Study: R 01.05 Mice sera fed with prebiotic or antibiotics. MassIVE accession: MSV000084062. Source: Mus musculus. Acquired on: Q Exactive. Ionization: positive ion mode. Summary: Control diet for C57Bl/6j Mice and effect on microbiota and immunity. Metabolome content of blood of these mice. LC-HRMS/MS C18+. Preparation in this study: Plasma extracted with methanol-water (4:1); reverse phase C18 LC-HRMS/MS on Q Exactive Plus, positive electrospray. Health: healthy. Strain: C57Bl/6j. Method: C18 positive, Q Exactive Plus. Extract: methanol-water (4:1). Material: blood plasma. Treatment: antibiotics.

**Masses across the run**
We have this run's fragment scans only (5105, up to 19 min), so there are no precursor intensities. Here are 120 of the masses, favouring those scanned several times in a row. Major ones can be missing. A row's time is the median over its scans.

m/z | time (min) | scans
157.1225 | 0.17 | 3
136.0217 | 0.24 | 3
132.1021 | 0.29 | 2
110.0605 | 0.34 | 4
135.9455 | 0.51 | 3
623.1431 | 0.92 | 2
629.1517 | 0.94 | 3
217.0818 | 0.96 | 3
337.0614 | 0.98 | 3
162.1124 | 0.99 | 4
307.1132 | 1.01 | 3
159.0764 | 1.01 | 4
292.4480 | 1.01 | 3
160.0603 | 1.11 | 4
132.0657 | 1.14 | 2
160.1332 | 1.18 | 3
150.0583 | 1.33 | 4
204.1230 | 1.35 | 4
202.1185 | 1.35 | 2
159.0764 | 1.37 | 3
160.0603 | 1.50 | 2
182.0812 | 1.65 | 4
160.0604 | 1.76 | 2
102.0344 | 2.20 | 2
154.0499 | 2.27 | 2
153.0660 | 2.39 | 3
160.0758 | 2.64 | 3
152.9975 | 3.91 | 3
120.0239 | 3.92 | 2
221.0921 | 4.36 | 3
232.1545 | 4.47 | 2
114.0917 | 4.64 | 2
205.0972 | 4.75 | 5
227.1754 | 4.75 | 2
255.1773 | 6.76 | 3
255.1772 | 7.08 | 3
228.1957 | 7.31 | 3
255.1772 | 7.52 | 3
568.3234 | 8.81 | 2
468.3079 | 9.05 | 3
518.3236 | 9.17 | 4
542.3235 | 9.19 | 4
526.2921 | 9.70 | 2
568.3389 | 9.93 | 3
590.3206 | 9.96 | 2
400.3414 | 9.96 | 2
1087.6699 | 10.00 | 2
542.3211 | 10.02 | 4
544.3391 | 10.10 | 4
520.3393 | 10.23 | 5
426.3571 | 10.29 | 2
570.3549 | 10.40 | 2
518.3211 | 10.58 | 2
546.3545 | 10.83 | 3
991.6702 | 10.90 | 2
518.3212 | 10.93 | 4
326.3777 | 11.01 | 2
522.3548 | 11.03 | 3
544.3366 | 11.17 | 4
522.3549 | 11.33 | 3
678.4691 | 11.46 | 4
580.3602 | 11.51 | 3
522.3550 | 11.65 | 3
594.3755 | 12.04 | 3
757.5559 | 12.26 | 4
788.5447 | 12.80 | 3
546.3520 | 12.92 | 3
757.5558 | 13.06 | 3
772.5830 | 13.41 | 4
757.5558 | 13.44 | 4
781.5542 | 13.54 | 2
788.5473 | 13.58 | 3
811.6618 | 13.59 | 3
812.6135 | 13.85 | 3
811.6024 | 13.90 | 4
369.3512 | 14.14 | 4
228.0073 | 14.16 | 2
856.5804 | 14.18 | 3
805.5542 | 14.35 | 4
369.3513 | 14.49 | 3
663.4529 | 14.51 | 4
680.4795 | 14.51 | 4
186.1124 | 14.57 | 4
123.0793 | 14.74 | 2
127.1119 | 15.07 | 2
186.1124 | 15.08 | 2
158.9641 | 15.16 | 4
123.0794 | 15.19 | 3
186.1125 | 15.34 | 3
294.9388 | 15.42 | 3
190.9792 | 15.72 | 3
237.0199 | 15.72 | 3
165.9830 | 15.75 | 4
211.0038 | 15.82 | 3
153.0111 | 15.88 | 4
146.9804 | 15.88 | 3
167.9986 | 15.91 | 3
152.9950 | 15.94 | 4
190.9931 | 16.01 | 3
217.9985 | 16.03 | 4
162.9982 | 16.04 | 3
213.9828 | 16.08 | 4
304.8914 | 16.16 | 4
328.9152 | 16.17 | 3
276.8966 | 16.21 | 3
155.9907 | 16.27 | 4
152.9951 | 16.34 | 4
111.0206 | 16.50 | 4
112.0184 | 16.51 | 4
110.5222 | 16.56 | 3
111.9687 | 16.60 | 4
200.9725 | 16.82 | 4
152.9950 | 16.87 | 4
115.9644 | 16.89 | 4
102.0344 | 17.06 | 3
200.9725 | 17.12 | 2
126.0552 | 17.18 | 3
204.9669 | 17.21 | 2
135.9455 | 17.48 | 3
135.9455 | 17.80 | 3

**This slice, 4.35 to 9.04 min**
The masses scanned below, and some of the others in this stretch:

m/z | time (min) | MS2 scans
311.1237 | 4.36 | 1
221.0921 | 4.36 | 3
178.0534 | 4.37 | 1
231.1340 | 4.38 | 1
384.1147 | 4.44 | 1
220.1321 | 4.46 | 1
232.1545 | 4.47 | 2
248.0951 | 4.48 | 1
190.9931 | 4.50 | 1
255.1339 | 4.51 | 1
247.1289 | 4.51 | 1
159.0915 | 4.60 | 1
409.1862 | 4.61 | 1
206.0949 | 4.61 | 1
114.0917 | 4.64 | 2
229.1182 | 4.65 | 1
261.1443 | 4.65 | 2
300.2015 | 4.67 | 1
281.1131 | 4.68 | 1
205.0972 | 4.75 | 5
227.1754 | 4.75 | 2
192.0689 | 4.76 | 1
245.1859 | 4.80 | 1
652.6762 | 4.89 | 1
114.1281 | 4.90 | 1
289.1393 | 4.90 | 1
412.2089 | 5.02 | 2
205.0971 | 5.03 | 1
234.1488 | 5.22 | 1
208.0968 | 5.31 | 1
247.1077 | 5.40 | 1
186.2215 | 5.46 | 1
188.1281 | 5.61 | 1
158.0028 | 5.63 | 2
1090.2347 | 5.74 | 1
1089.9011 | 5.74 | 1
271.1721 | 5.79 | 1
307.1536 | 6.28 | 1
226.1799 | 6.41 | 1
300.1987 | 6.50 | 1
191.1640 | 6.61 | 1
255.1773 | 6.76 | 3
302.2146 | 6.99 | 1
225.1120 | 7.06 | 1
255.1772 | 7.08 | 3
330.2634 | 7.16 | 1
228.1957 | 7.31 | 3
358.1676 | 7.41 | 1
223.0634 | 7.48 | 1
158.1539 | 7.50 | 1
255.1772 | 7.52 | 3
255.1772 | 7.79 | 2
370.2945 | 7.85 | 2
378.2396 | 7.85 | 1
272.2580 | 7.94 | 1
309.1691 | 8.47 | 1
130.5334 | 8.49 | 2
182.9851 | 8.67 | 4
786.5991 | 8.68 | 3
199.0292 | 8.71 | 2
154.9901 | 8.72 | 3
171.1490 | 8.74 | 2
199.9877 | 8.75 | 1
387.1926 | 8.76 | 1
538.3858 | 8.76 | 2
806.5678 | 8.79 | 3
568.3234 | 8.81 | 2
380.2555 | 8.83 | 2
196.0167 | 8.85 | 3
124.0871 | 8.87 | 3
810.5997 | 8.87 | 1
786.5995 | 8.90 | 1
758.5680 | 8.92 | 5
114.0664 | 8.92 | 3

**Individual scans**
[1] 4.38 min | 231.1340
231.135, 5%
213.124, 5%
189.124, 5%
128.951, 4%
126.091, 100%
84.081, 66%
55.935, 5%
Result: Likely N,N'-Diacetyl-lysine, CC(=O)NCCCCC(NC(C)=O)C(=O)O (C10H18N2O4, [M+H]+). Confidence 0.77. Class: Carboxylic acids and derivatives.
Peak formulas, by exact mass:
  m/z 84.081 C5H10N+
  m/z 126.091 C7H12NO+
  m/z 189.124 C8H17N2O3+ (C2H2O lost)
  m/z 213.124 C10H17N2O3+ (H2O lost)
  m/z 231.135 precursor
Structure candidates for C10H18N2O4 [M+H]+, most likely first:
  N,N'-Diacetyl-lysine, CC(=O)NCCCCC(NC(C)=O)C(=O)O (0.77)
  not listed (0.23)

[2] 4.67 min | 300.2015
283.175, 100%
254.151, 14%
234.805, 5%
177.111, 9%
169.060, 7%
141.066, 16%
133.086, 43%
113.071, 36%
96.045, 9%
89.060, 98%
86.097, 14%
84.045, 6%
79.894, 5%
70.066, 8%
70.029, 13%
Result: Best ion formula, uncertain: C12H30NO7+. This ion alone may not settle the call. Confidence 0.85.
Peak formulas, by exact mass:
  m/z 89.060 C4H9O2+
  m/z 133.086 C6H13O3+
  m/z 283.175 C12H27O7+ (NH3 lost)

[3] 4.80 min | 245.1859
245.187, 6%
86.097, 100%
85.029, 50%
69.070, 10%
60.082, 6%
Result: Tentatively Leucylleucine, CC(C)CC(N)C(=O)NC(CC(C)C)C(=O)O or a related isomer (C12H24N2O3, [M+H]+). Confidence 0.54.
Peak formulas, by exact mass:
  m/z 60.082 C3H10N+
  m/z 69.070 C5H9+
  m/z 85.029 C4H5O2+
  m/z 86.097 C5H12N+
  m/z 245.187 precursor

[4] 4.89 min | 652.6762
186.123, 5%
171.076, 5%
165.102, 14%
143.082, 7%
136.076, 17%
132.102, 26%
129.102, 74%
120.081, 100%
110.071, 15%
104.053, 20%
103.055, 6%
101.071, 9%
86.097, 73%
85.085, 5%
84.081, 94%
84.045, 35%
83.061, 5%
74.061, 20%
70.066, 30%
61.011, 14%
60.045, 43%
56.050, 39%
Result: Formula: undetermined. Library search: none.

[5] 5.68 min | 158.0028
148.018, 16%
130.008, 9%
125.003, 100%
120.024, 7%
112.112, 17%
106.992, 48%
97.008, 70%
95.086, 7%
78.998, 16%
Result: Formula: undetermined. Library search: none.

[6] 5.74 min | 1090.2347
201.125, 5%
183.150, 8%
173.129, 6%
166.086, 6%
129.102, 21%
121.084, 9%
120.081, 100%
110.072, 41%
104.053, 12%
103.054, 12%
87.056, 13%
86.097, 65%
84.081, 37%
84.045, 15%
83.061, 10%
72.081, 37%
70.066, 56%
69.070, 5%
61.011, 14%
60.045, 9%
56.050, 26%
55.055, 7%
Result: Formula: undetermined. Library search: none.

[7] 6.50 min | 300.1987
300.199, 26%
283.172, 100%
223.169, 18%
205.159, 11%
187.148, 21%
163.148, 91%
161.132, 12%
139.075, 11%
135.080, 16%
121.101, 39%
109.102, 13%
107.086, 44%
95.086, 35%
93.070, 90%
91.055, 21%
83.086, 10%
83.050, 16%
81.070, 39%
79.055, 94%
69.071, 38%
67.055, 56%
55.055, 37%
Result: Ion formula C16H30NO2S+; adduct and structure open. Confidence 0.98.
Peak formulas, by exact mass:
  m/z 55.055 C4H7+
  m/z 67.055 C5H7+
  m/z 69.071 C5H9+
  m/z 79.055 C6H7+
  m/z 81.070 C6H9+
  m/z 83.050 C5H7O+
  m/z 83.086 C6H11+
  m/z 91.055 C7H7+
  m/z 93.070 C7H9+
  m/z 95.086 C7H11+
  m/z 107.086 C8H11+
  m/z 109.102 C8H13+
  m/z 121.101 C9H13+
  m/z 135.080 C9H11O+
  m/z 139.075 C8H11O2+
  m/z 161.132 C12H17+
  m/z 163.148 C12H19+
  m/z 187.148 C14H19+
  m/z 205.159 C14H21O+
  m/z 223.169 C14H23O2+ (C2H7NS lost)
  m/z 300.199 precursor

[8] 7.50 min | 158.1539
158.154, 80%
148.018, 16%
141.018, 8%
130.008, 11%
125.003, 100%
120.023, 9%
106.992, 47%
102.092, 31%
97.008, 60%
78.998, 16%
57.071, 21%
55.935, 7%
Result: Likely formula C9H19NO ([M+H]+, ion C9H20NO+). Some main peaks are unassigned, so the spectrum may be mixed.

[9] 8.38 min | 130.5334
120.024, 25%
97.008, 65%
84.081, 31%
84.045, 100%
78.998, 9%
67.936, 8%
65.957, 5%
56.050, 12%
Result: Formula: undetermined. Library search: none.

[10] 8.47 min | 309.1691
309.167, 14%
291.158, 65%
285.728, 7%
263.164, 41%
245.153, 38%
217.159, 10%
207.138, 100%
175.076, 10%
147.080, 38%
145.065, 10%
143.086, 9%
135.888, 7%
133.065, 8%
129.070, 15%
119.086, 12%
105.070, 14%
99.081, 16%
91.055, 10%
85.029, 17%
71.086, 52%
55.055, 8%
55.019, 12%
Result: Ion formula C17H25O5+; adduct and structure open. Confidence 1.00.
Peak formulas, by exact mass:
  m/z 55.019 C3H3O+
  m/z 55.055 C4H7+
  m/z 71.086 C5H11+
  m/z 85.029 C4H5O2+
  m/z 91.055 C7H7+
  m/z 99.081 C6H11O+
  m/z 105.070 C8H9+
  m/z 119.086 C9H11+
  m/z 129.070 C10H9+
  m/z 133.065 C9H9O+
  m/z 143.086 C11H11+
  m/z 145.065 C10H9O+
  m/z 147.080 C10H11O+
  m/z 175.076 C11H11O2+
  m/z 217.159 C15H21O+ (C2H4O4 lost)
  m/z 263.164 C16H23O3+ (CH2O2 lost)

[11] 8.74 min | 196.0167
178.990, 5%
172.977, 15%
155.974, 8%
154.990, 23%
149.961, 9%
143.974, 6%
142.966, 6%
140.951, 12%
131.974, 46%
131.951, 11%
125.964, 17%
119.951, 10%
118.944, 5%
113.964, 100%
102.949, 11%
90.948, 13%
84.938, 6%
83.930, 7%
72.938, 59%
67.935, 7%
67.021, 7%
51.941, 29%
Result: Reads as inorganic or metal-containing ion. Confidence 0.80.

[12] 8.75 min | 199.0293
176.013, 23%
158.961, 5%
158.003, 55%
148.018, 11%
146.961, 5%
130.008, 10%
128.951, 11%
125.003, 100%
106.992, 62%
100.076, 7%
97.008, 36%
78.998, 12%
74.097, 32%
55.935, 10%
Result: Formula: undetermined. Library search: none.

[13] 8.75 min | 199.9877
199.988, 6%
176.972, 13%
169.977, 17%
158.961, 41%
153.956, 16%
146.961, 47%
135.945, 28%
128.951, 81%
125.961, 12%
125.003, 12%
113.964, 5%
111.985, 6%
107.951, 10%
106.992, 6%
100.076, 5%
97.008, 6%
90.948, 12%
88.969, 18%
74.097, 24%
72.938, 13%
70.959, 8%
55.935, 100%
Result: Reads as inorganic or metal-containing ion. Confidence 0.80.

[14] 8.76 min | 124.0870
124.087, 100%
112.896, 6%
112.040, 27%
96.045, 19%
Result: Best ion formula, uncertain: C6H10N3+. This scan alone may not settle the call.

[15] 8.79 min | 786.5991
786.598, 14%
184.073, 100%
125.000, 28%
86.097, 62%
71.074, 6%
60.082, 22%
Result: Level 3: PC 36:2 | C44H84NO8P | [M+H]+. Only the total of carbons and double bonds is known.
Peak formulas, by exact mass:
  m/z 60.082 C3H10N+
  m/z 86.097 C5H12N+
  m/z 125.000 C2H6O4P+
  m/z 184.073 C5H15NO4P+
  m/z 786.598 precursor

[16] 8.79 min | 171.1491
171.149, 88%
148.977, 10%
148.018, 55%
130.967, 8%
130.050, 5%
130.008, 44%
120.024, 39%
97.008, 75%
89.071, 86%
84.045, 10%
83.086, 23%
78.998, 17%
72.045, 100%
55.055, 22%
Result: Likely formula C9H18N2O ([M+H]+, ion C9H19N2O+). Confidence 0.79.
Peak formulas, by exact mass:
  m/z 55.055 C4H7+
  m/z 72.045 C3H6NO+ (C6H13N lost)
  m/z 83.086 C6H11+ (C3H8N2O lost)
  m/z 84.045 C4H6NO+ (C5H13N lost)
  m/z 89.071 C3H9N2O+ (C6H10 lost)
  m/z 171.149 precursor
Structure candidates for C9H18N2O [M+H]+, most likely first:
  3-Cyclohexyl-1,1-dimethylurea, CN(C)C(=O)NC1CCCCC1 (0.43)
  not listed (0.57)

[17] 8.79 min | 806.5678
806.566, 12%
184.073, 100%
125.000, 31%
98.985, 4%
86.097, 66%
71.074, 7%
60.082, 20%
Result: Lipid: PC 38:6 (C46H80NO8P, [M+H]+).
Peak formulas, by exact mass:
  m/z 60.082 C3H10N+
  m/z 86.097 C5H12N+
  m/z 98.985 H4O4P+
  m/z 125.000 C2H6O4P+
  m/z 184.073 C5H15NO4P+
  m/z 806.566 precursor

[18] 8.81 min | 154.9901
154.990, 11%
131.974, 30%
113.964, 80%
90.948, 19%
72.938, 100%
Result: Reads as inorganic or metal-containing ion. Confidence 0.80.

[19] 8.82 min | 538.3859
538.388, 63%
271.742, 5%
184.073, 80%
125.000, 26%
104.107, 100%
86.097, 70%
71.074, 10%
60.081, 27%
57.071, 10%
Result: lysophosphatidylcholine; LPC 19:0; C27H56NO7P; [M+H]+.
Peak formulas, by exact mass:
  m/z 57.071 C4H9+
  m/z 60.081 C3H10N+
  m/z 86.097 C5H12N+
  m/z 104.107 C5H14NO+
  m/z 125.000 C2H6O4P+
  m/z 184.073 C5H15NO4P+
  m/z 538.388 precursor

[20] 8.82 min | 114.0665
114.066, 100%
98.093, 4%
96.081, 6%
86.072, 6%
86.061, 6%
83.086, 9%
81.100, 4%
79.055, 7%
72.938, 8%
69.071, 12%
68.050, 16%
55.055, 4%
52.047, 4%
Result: Ion formula C4H8N3O+; adduct and structure open.

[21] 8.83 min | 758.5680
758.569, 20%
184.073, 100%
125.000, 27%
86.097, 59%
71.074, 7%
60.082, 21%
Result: Lipid: PC 34:2 (C42H80NO8P, [M+H]+).
Peak formulas, by exact mass:
  m/z 60.082 C3H10N+
  m/z 86.097 C5H12N+
  m/z 125.000 C2H6O4P+
  m/z 184.073 C5H15NO4P+
  m/z 758.569 precursor

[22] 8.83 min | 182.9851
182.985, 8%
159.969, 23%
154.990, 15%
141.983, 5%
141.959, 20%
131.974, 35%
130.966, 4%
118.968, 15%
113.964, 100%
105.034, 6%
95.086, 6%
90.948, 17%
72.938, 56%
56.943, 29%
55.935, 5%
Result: Reads as inorganic or metal-containing ion. Confidence 0.80.

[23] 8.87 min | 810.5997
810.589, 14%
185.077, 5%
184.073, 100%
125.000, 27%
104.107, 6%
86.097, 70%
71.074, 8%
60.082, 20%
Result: phosphatidylcholine; PC 38:4; C46H84NO8P; [M+H]+.
Peak formulas, by exact mass:
  m/z 60.082 C3H10N+
  m/z 86.097 C5H12N+
  m/z 104.107 C5H14NO+
  m/z 125.000 C2H6O4P+
  m/z 184.073 C5H15NO4P+

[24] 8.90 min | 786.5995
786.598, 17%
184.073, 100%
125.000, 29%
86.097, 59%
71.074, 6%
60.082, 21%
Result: phosphatidylcholine; PC 36:2; C44H84NO8P; [M+H]+.
Peak formulas, by exact mass:
  m/z 60.082 C3H10N+
  m/z 86.097 C5H12N+
  m/z 125.000 C2H6O4P+
  m/z 184.073 C5H15NO4P+
  m/z 786.598 precursor

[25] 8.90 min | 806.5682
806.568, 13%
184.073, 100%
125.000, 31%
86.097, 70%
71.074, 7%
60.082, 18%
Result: [M+H]+ of PC 38:6, C46H80NO8P (rule-based lipid annotation).
Peak formulas, by exact mass:
  m/z 60.082 C3H10N+
  m/z 86.097 C5H12N+
  m/z 125.000 C2H6O4P+
  m/z 184.073 C5H15NO4P+
  m/z 806.568 precursor

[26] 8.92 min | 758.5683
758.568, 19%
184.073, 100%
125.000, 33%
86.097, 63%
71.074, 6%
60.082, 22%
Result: Fragments are those of a phosphatidylcholine. Mass fits PC 34:2, C42H80NO8P, as [M+H]+.
Peak formulas, by exact mass:
  m/z 60.082 C3H10N+
  m/z 86.097 C5H12N+
  m/z 125.000 C2H6O4P+
  m/z 184.073 C5H15NO4P+
  m/z 758.568 precursor

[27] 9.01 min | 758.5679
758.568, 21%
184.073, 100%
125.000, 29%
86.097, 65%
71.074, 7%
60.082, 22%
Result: Lipid: PC 34:2 (C42H80NO8P, [M+H]+).
Peak formulas, by exact mass:
  m/z 60.082 C3H10N+
  m/z 86.097 C5H12N+
  m/z 125.000 C2H6O4P+
  m/z 184.073 C5H15NO4P+
  m/z 758.568 precursor

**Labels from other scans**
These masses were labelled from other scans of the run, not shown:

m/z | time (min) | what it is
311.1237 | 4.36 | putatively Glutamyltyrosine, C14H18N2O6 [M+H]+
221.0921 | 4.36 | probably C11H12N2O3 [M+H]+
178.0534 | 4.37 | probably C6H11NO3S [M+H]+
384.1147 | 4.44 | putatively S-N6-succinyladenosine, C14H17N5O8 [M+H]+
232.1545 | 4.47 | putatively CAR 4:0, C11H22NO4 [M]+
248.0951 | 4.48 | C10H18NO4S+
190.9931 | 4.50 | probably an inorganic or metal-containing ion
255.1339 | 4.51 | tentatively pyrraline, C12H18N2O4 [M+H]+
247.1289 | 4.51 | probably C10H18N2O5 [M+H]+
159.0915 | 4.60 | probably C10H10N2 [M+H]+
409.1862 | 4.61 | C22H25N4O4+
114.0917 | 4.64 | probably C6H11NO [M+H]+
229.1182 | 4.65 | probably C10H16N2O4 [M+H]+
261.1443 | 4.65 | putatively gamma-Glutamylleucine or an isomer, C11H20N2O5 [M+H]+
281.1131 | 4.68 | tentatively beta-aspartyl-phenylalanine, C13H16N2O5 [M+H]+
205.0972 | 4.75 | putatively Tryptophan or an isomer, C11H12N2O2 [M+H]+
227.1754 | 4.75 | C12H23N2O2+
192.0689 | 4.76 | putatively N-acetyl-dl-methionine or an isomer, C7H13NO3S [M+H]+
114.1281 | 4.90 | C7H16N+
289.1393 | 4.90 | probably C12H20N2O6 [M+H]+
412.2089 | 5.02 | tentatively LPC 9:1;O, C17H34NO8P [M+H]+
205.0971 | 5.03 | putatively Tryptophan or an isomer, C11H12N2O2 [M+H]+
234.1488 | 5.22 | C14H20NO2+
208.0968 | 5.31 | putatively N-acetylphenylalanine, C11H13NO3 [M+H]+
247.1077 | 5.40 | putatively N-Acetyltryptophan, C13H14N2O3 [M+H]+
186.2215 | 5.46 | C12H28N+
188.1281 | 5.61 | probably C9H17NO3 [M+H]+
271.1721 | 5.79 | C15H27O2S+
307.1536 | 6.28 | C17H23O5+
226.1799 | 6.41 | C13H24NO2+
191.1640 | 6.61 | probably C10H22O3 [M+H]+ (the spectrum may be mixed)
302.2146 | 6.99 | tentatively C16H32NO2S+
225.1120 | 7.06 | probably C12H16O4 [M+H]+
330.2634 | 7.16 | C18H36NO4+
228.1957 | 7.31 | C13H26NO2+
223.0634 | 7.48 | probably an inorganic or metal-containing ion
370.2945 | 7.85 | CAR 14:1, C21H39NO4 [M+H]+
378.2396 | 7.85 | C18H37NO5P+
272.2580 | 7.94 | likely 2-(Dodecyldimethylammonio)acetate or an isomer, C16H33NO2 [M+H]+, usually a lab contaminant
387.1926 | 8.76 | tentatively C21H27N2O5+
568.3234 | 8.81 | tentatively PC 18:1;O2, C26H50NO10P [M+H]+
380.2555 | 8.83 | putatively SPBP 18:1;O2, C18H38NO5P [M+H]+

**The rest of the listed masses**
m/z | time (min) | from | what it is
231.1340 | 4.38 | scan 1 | likely N,N'-Diacetyl-lysine, C10H18N2O4 [M+H]+
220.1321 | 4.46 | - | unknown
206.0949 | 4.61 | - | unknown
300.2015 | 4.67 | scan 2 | tentatively C12H30NO7+
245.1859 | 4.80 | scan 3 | tentatively Leucylleucine or an isomer, C12H24N2O3 [M+H]+
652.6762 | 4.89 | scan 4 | unknown
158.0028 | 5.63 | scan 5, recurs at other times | unknown (perhaps background, or a peak's tail)
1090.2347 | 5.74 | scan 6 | unknown
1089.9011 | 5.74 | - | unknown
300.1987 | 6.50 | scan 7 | C16H30NO2S+
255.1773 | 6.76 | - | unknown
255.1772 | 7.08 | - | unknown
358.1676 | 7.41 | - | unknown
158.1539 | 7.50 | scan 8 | probably C9H19NO [M+H]+ (the spectrum may be mixed)
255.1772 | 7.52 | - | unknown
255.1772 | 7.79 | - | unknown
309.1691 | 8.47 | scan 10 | C17H25O5+
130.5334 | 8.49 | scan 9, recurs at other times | unknown (perhaps background, or a peak's tail)
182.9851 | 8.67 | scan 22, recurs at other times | probably an inorganic or metal-containing ion (perhaps background, or a peak's tail)
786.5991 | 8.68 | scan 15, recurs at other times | PC 36:2, C44H84NO8P [M+H]+ (perhaps background, or a peak's tail)
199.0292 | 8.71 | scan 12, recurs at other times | unknown (perhaps background, or a peak's tail)
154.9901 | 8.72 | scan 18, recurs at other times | probably an inorganic or metal-containing ion (perhaps background, or a peak's tail)
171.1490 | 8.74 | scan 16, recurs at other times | probably C9H18N2O [M+H]+ (perhaps background, or a peak's tail)
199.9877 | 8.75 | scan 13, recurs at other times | probably an inorganic or metal-containing ion (perhaps background, or a peak's tail)
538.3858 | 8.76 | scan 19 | LPC 19:0, C27H56NO7P [M+H]+
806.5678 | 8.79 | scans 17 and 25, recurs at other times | PC 38:6, C46H80NO8P [M+H]+ (perhaps background, or a peak's tail)
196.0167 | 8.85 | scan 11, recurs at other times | probably an inorganic or metal-containing ion (perhaps background, or a peak's tail)
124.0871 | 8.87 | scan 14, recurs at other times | tentatively C6H10N3+ (perhaps background, or a peak's tail)
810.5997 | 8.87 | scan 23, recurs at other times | PC 38:4, C46H84NO8P [M+H]+ (perhaps background, or a peak's tail)
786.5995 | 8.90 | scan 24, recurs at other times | PC 36:2, C44H84NO8P [M+H]+ (perhaps background, or a peak's tail)
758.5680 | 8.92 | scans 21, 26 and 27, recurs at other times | PC 34:2, C42H80NO8P [M+H]+ (perhaps background, or a peak's tail)
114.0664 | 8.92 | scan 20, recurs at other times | probably C4H8N3O+ (perhaps background, or a peak's tail)